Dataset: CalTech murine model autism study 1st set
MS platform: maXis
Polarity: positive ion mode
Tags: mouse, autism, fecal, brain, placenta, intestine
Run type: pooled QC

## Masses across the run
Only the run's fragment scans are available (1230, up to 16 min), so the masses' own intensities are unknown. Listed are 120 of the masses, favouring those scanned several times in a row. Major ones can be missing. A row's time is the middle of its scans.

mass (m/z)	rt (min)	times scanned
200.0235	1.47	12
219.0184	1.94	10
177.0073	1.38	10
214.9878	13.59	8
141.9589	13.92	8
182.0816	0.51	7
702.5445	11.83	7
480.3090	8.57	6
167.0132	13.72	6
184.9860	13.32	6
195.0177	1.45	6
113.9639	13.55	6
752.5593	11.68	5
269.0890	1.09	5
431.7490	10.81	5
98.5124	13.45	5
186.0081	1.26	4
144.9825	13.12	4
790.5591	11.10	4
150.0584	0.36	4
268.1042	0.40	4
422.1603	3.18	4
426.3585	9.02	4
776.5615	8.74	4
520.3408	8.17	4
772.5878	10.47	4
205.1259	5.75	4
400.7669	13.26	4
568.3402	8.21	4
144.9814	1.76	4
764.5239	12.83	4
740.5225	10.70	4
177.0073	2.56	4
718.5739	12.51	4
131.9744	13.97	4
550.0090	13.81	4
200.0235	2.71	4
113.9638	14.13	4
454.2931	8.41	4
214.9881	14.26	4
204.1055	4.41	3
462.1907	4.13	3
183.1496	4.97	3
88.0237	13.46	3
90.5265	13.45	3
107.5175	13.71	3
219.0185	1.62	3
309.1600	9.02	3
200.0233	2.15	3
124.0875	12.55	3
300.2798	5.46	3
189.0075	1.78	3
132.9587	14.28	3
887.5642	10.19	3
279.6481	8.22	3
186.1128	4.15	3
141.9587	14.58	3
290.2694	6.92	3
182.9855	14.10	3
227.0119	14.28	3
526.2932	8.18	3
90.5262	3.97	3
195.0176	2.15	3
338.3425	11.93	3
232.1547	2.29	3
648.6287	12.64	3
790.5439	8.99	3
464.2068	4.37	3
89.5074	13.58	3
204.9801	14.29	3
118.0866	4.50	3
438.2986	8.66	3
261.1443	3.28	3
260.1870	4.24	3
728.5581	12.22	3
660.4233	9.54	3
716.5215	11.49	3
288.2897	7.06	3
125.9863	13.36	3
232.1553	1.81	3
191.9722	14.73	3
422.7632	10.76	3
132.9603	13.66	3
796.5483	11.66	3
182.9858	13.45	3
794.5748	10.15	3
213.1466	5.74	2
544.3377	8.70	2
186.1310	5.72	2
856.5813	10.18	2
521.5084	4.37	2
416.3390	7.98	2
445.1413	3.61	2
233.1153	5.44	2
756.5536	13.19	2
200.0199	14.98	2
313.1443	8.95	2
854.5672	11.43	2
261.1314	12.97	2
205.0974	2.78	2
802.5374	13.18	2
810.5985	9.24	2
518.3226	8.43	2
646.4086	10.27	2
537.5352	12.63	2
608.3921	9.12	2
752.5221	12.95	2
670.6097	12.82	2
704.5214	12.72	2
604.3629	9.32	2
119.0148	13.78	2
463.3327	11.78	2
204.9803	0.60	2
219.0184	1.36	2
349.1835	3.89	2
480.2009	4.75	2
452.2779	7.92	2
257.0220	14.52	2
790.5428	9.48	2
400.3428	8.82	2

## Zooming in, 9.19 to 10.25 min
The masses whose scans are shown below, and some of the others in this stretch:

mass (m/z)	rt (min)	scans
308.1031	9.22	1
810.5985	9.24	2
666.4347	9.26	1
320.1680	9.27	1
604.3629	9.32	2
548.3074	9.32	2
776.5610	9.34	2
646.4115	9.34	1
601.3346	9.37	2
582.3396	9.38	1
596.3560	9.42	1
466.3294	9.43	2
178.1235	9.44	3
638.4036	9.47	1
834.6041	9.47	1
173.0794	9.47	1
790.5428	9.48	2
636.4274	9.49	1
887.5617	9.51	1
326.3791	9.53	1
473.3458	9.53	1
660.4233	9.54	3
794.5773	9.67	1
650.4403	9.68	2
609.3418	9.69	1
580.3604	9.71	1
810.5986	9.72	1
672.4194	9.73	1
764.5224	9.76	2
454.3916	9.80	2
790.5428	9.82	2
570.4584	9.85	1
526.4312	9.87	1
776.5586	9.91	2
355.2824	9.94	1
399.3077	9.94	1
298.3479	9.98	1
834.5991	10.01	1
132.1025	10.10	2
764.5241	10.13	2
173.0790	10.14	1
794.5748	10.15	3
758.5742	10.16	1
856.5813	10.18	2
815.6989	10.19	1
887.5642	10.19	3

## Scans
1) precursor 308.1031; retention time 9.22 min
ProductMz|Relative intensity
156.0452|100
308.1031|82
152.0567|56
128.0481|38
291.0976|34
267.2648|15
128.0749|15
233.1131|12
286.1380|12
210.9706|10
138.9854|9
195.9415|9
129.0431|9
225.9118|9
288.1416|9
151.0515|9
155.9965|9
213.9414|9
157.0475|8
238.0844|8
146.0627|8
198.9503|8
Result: Tentative composition C17H14N3O3+.

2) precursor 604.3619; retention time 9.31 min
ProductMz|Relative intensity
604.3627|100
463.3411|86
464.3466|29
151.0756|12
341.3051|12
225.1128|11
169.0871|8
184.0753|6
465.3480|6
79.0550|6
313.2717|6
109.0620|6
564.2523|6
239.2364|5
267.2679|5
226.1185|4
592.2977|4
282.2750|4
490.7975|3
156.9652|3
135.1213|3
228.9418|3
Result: Tentative formulas, best first: C37H50NO6+, score 0.78. Under C37H50NO6+: assigned ions: 341.3051 C21H41O3+, 313.2717 C19H37O3+, 267.2679 C18H35O+, 239.2364 C16H31O+, 225.1128 C12H17O4+, 184.0753 C12H10NO+, 151.0756 C9H11O2+, 79.0550 C6H7+.

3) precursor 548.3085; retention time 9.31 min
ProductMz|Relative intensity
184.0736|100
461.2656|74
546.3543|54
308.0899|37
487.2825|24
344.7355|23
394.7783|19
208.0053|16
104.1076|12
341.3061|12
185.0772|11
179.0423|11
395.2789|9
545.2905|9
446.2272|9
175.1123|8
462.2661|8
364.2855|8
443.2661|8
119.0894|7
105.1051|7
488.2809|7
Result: Unassigned.

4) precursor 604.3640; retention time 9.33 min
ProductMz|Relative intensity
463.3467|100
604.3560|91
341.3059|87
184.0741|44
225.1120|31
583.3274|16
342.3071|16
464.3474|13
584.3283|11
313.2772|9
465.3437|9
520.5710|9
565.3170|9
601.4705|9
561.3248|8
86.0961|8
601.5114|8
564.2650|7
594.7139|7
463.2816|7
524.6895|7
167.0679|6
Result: Losses from the precursor: C2H8NO4P to 463.3467. Tentative formulas, best first: C30H55NO9P+, score 0.39.

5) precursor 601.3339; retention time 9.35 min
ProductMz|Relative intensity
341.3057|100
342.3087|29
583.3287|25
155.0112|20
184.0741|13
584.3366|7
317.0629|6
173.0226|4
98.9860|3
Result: Likely the lipid LPI 18:0 (C27H53O12P, [M+H]+). This scan alone may not settle the call.
Annotated peaks: m/z 341.3057 C21H41O3+

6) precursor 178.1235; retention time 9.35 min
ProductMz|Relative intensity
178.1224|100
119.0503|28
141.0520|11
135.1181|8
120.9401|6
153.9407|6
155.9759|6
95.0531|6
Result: Tentative composition C11H16NO+. This scan alone may not settle the call.

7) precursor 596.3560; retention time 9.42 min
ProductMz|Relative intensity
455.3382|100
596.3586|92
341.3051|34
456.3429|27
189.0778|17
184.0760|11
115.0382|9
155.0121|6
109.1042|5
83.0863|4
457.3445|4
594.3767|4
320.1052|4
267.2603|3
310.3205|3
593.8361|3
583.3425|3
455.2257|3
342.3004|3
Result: Losses from the precursor: C2H8NO4P to 455.3382. Tentative formulas, best first: C28H55NO10P+, score 0.17.

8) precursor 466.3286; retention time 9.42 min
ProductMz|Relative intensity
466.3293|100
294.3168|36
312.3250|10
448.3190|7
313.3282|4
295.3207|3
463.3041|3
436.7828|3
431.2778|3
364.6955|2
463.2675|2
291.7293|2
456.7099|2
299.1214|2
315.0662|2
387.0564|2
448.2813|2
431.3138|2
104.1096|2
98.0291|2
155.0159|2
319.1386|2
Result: The ion is C23H49NO6P+.

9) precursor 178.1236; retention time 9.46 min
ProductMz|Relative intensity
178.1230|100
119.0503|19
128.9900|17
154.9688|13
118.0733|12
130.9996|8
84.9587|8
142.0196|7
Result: The ion is C11H16NO+. This scan alone may not settle the call.

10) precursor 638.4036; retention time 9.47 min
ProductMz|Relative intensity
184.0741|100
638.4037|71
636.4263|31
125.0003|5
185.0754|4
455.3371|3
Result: A weak lead: PC 23:1;O2, C31H60NO10P, [M+H]+.
Annotated peaks: m/z 125.0003 C2H6O4P+; m/z 638.4037 C31H61NO10P+ precursor

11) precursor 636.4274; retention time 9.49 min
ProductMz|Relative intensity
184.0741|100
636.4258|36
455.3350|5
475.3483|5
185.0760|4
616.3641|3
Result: C32H63NO9P+; most likely C32H62NO9P as [M+H]+. No structure assigned. Likely class: Glycerophospholipids.
Annotated peaks: m/z 455.3350 C26H47O6+ loss of C6H16NO3P; m/z 636.4258 C32H63NO9P+ precursor

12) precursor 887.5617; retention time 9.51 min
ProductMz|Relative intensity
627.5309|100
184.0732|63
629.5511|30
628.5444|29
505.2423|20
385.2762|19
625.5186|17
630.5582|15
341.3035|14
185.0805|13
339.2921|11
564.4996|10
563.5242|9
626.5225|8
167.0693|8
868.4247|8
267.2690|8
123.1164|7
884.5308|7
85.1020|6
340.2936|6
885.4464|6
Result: No confident match or formula.

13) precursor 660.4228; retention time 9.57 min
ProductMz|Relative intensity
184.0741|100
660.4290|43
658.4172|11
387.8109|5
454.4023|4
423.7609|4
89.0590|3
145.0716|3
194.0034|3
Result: A weak lead: PS 28:1, C34H64NO10P, [M+H-H2O]+.
Annotated peaks: m/z 454.4023 C31H52NO+; m/z 660.4290 C34H63NO9P+ precursor

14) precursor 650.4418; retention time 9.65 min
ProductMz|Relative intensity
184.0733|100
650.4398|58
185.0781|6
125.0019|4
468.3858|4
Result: C33H65NO9P+; most likely C33H64NO9P as [M+H]+. No structure assigned. Likely class: Glycerophospholipids.
Annotated peaks: m/z 184.0733 C5H15NO4P+; m/z 650.4398 C33H65NO9P+ precursor

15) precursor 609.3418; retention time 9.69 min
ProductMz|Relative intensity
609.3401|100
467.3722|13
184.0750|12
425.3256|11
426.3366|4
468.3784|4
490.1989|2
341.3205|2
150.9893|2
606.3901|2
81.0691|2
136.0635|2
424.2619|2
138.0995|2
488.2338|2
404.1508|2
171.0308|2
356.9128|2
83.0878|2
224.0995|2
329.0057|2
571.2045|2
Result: No annotation.

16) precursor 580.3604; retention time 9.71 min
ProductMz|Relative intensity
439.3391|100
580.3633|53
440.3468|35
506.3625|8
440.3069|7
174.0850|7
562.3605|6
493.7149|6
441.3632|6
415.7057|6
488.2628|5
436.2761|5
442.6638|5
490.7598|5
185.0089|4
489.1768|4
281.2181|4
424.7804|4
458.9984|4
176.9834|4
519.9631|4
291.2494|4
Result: Tentative composition C28H55NO9P+.
Annotated peaks: m/z 439.3391 C26H47O5+ loss of C2H8NO4P; m/z 440.3468 C22H51NO5P+ loss of C6H4O4; m/z 580.3633 C28H55NO9P+ precursor

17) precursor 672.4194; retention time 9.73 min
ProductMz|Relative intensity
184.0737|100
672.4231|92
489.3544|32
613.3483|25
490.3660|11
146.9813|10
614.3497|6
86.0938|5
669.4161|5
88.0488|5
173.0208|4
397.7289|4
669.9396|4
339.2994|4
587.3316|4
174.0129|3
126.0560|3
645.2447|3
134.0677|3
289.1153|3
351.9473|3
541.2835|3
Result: Comes out with scan 14, and the two masses fit one molecule, C33H64NO9P, as [M+H]+ there and [M+Na]+ here. So this ion is probably C33H64NNaO9P+.
Annotated peaks: m/z 146.9813 C2H5NaO4P+; m/z 613.3483 C30H55NaO9P+ loss of C3H9N; m/z 672.4231 C33H64NNaO9P+ precursor

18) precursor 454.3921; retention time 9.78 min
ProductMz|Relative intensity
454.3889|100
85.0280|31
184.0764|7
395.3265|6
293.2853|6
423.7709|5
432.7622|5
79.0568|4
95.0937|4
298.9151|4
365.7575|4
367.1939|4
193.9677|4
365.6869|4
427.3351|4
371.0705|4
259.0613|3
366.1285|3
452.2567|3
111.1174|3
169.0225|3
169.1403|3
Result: Tentative composition C27H52NO4+. This scan alone may not settle the call.

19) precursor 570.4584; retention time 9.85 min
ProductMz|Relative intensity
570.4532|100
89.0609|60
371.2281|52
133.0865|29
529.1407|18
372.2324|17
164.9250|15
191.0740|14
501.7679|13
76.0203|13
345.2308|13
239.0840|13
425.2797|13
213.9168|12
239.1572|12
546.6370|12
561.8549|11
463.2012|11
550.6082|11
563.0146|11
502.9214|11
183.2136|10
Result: Tentative composition C29H64NO9+. The call may need more than this one scan.

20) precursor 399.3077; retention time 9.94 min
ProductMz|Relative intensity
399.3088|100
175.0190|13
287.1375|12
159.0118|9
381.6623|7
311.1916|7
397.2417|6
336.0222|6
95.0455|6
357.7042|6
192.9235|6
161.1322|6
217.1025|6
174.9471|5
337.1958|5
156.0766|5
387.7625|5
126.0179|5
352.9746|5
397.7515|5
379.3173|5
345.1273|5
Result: Tentative composition C21H44NaO5+. This ion alone may not settle the call.

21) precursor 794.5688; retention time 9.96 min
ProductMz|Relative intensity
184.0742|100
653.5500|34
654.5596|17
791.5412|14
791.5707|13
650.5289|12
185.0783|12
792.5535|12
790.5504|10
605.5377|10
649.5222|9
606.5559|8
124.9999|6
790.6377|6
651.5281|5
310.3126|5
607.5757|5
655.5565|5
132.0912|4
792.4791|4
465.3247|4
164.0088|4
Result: Tentative composition C45H81NO8P+. The call may need more than this one scan.
Annotated peaks: m/z 124.9999 C2H6O4P+; m/z 607.5757 C43H75O+ loss of C2H6NO7P; m/z 653.5500 C43H73O4+ loss of C2H8NO4P

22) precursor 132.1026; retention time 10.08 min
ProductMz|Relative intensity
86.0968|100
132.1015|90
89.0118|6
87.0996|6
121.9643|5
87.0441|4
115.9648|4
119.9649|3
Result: [M+H]+ of C6H13NO2; a weak lead is Leucine, CC(C)CC(N)C(=O)O or something close to it. Likely class: Carboxylic acids and derivatives.
Annotated peaks: m/z 86.0968 C5H12N+ loss of CH2O2; m/z 87.0441 C4H7O2+ loss of C2H7N; m/z 132.1015 C6H14NO2+ precursor

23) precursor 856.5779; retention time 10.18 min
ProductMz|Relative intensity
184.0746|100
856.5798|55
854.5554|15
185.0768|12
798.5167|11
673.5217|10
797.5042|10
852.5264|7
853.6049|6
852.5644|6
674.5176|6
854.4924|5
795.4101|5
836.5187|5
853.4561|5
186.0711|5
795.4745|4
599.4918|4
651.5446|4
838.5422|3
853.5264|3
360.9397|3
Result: C50H83NO8P+; most likely C50H82NO8P as [M+H]+. No structure assigned. Likely class: Glycerophospholipids. This scan alone may not settle the call.
Annotated peaks: m/z 184.0746 C12H10NO+; m/z 797.5042 C47H74O8P+ loss of C3H9N; m/z 798.5167 C47H75O8P+•; m/z 856.5798 C50H83NO8P+ precursor

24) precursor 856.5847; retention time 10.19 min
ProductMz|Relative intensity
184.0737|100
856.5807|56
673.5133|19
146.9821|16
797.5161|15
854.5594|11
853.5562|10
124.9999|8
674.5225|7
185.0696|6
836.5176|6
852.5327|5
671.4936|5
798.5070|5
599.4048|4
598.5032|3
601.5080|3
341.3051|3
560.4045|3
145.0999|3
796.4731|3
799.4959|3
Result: C50H83NO8P+; most likely C50H82NO8P as [M+H]+. No structure assigned. Likely class: Glycerophospholipids.
Annotated peaks: m/z 124.9999 C2H6O4P+; m/z 671.4936 C38H72O7P+ loss of C12H11NO; m/z 798.5070 C46H73NO8P+ loss of C4H10; m/z 856.5807 C50H83NO8P+ precursor

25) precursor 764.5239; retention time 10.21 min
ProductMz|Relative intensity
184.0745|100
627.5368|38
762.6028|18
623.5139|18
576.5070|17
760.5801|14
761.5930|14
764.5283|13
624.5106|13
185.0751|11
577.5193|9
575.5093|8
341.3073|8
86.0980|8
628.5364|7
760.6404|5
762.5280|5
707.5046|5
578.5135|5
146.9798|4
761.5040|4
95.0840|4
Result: C43H75NO8P+; most likely C43H74NO8P as [M+H]+. No structure assigned. Likely class: Glycerophospholipids.
Annotated peaks: m/z 95.0840 C7H11+; m/z 577.5193 C37H69O4+ loss of C6H6NO4P; m/z 623.5139 C38H72O4P+ loss of C5H3NO4; m/z 624.5106 C37H71NO4P+ loss of C6H4O4; m/z 627.5368 C41H71O4+ loss of C2H4NO4P; m/z 764.5283 C43H75NO8P+ precursor

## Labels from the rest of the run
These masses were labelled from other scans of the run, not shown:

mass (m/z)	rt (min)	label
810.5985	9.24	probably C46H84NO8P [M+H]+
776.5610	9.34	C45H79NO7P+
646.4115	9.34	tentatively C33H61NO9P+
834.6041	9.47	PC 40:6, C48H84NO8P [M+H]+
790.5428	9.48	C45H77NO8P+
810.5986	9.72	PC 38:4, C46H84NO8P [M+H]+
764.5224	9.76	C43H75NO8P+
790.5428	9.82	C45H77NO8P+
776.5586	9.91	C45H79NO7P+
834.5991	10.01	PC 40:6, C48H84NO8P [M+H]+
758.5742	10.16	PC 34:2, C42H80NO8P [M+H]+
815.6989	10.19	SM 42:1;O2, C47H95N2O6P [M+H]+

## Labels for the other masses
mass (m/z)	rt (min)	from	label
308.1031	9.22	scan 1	tentatively C17H14N3O3+
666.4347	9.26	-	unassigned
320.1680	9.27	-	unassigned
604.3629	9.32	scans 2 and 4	unassigned
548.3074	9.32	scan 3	unassigned
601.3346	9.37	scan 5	likely LPI 18:0, C27H53O12P [M+H]+
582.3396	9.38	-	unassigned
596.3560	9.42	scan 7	unassigned
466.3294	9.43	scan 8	probably C23H49NO6P+
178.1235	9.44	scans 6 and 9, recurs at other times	tentatively C11H16NO+ (perhaps background, or a peak's tail)
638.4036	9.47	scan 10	tentatively PC 23:1;O2, C31H60NO10P [M+H]+
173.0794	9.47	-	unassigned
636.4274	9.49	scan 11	probably C32H62NO9P [M+H]+
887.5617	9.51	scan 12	unassigned
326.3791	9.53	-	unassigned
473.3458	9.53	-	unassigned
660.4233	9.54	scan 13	tentatively PS 28:1, C34H64NO10P [M+H-H2O]+
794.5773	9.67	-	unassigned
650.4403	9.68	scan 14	probably C33H64NO9P [M+H]+
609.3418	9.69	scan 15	unassigned
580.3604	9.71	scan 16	tentatively C28H55NO9P+
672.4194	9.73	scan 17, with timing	probably [M+Na]+ of the molecule that gives 650.4403 (C33H64NO9P)
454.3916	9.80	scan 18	tentatively C27H52NO4+
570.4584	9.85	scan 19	tentatively C29H64NO9+
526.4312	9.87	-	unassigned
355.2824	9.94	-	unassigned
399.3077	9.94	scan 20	tentatively C21H44NaO5+
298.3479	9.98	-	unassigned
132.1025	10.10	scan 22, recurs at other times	tentatively Leucine or an isomer, C6H13NO2 [M+H]+ (perhaps background, or a peak's tail)
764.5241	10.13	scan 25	probably C43H74NO8P [M+H]+
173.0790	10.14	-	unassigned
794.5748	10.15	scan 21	tentatively C45H81NO8P+
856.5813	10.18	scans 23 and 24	probably C50H82NO8P [M+H]+
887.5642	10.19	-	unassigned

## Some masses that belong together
- At 9.68 min, 2 masses probably come from one molecule, C33H64NO9P: 650.4403 [M+H]+ and 672.4194 [M+Na]+.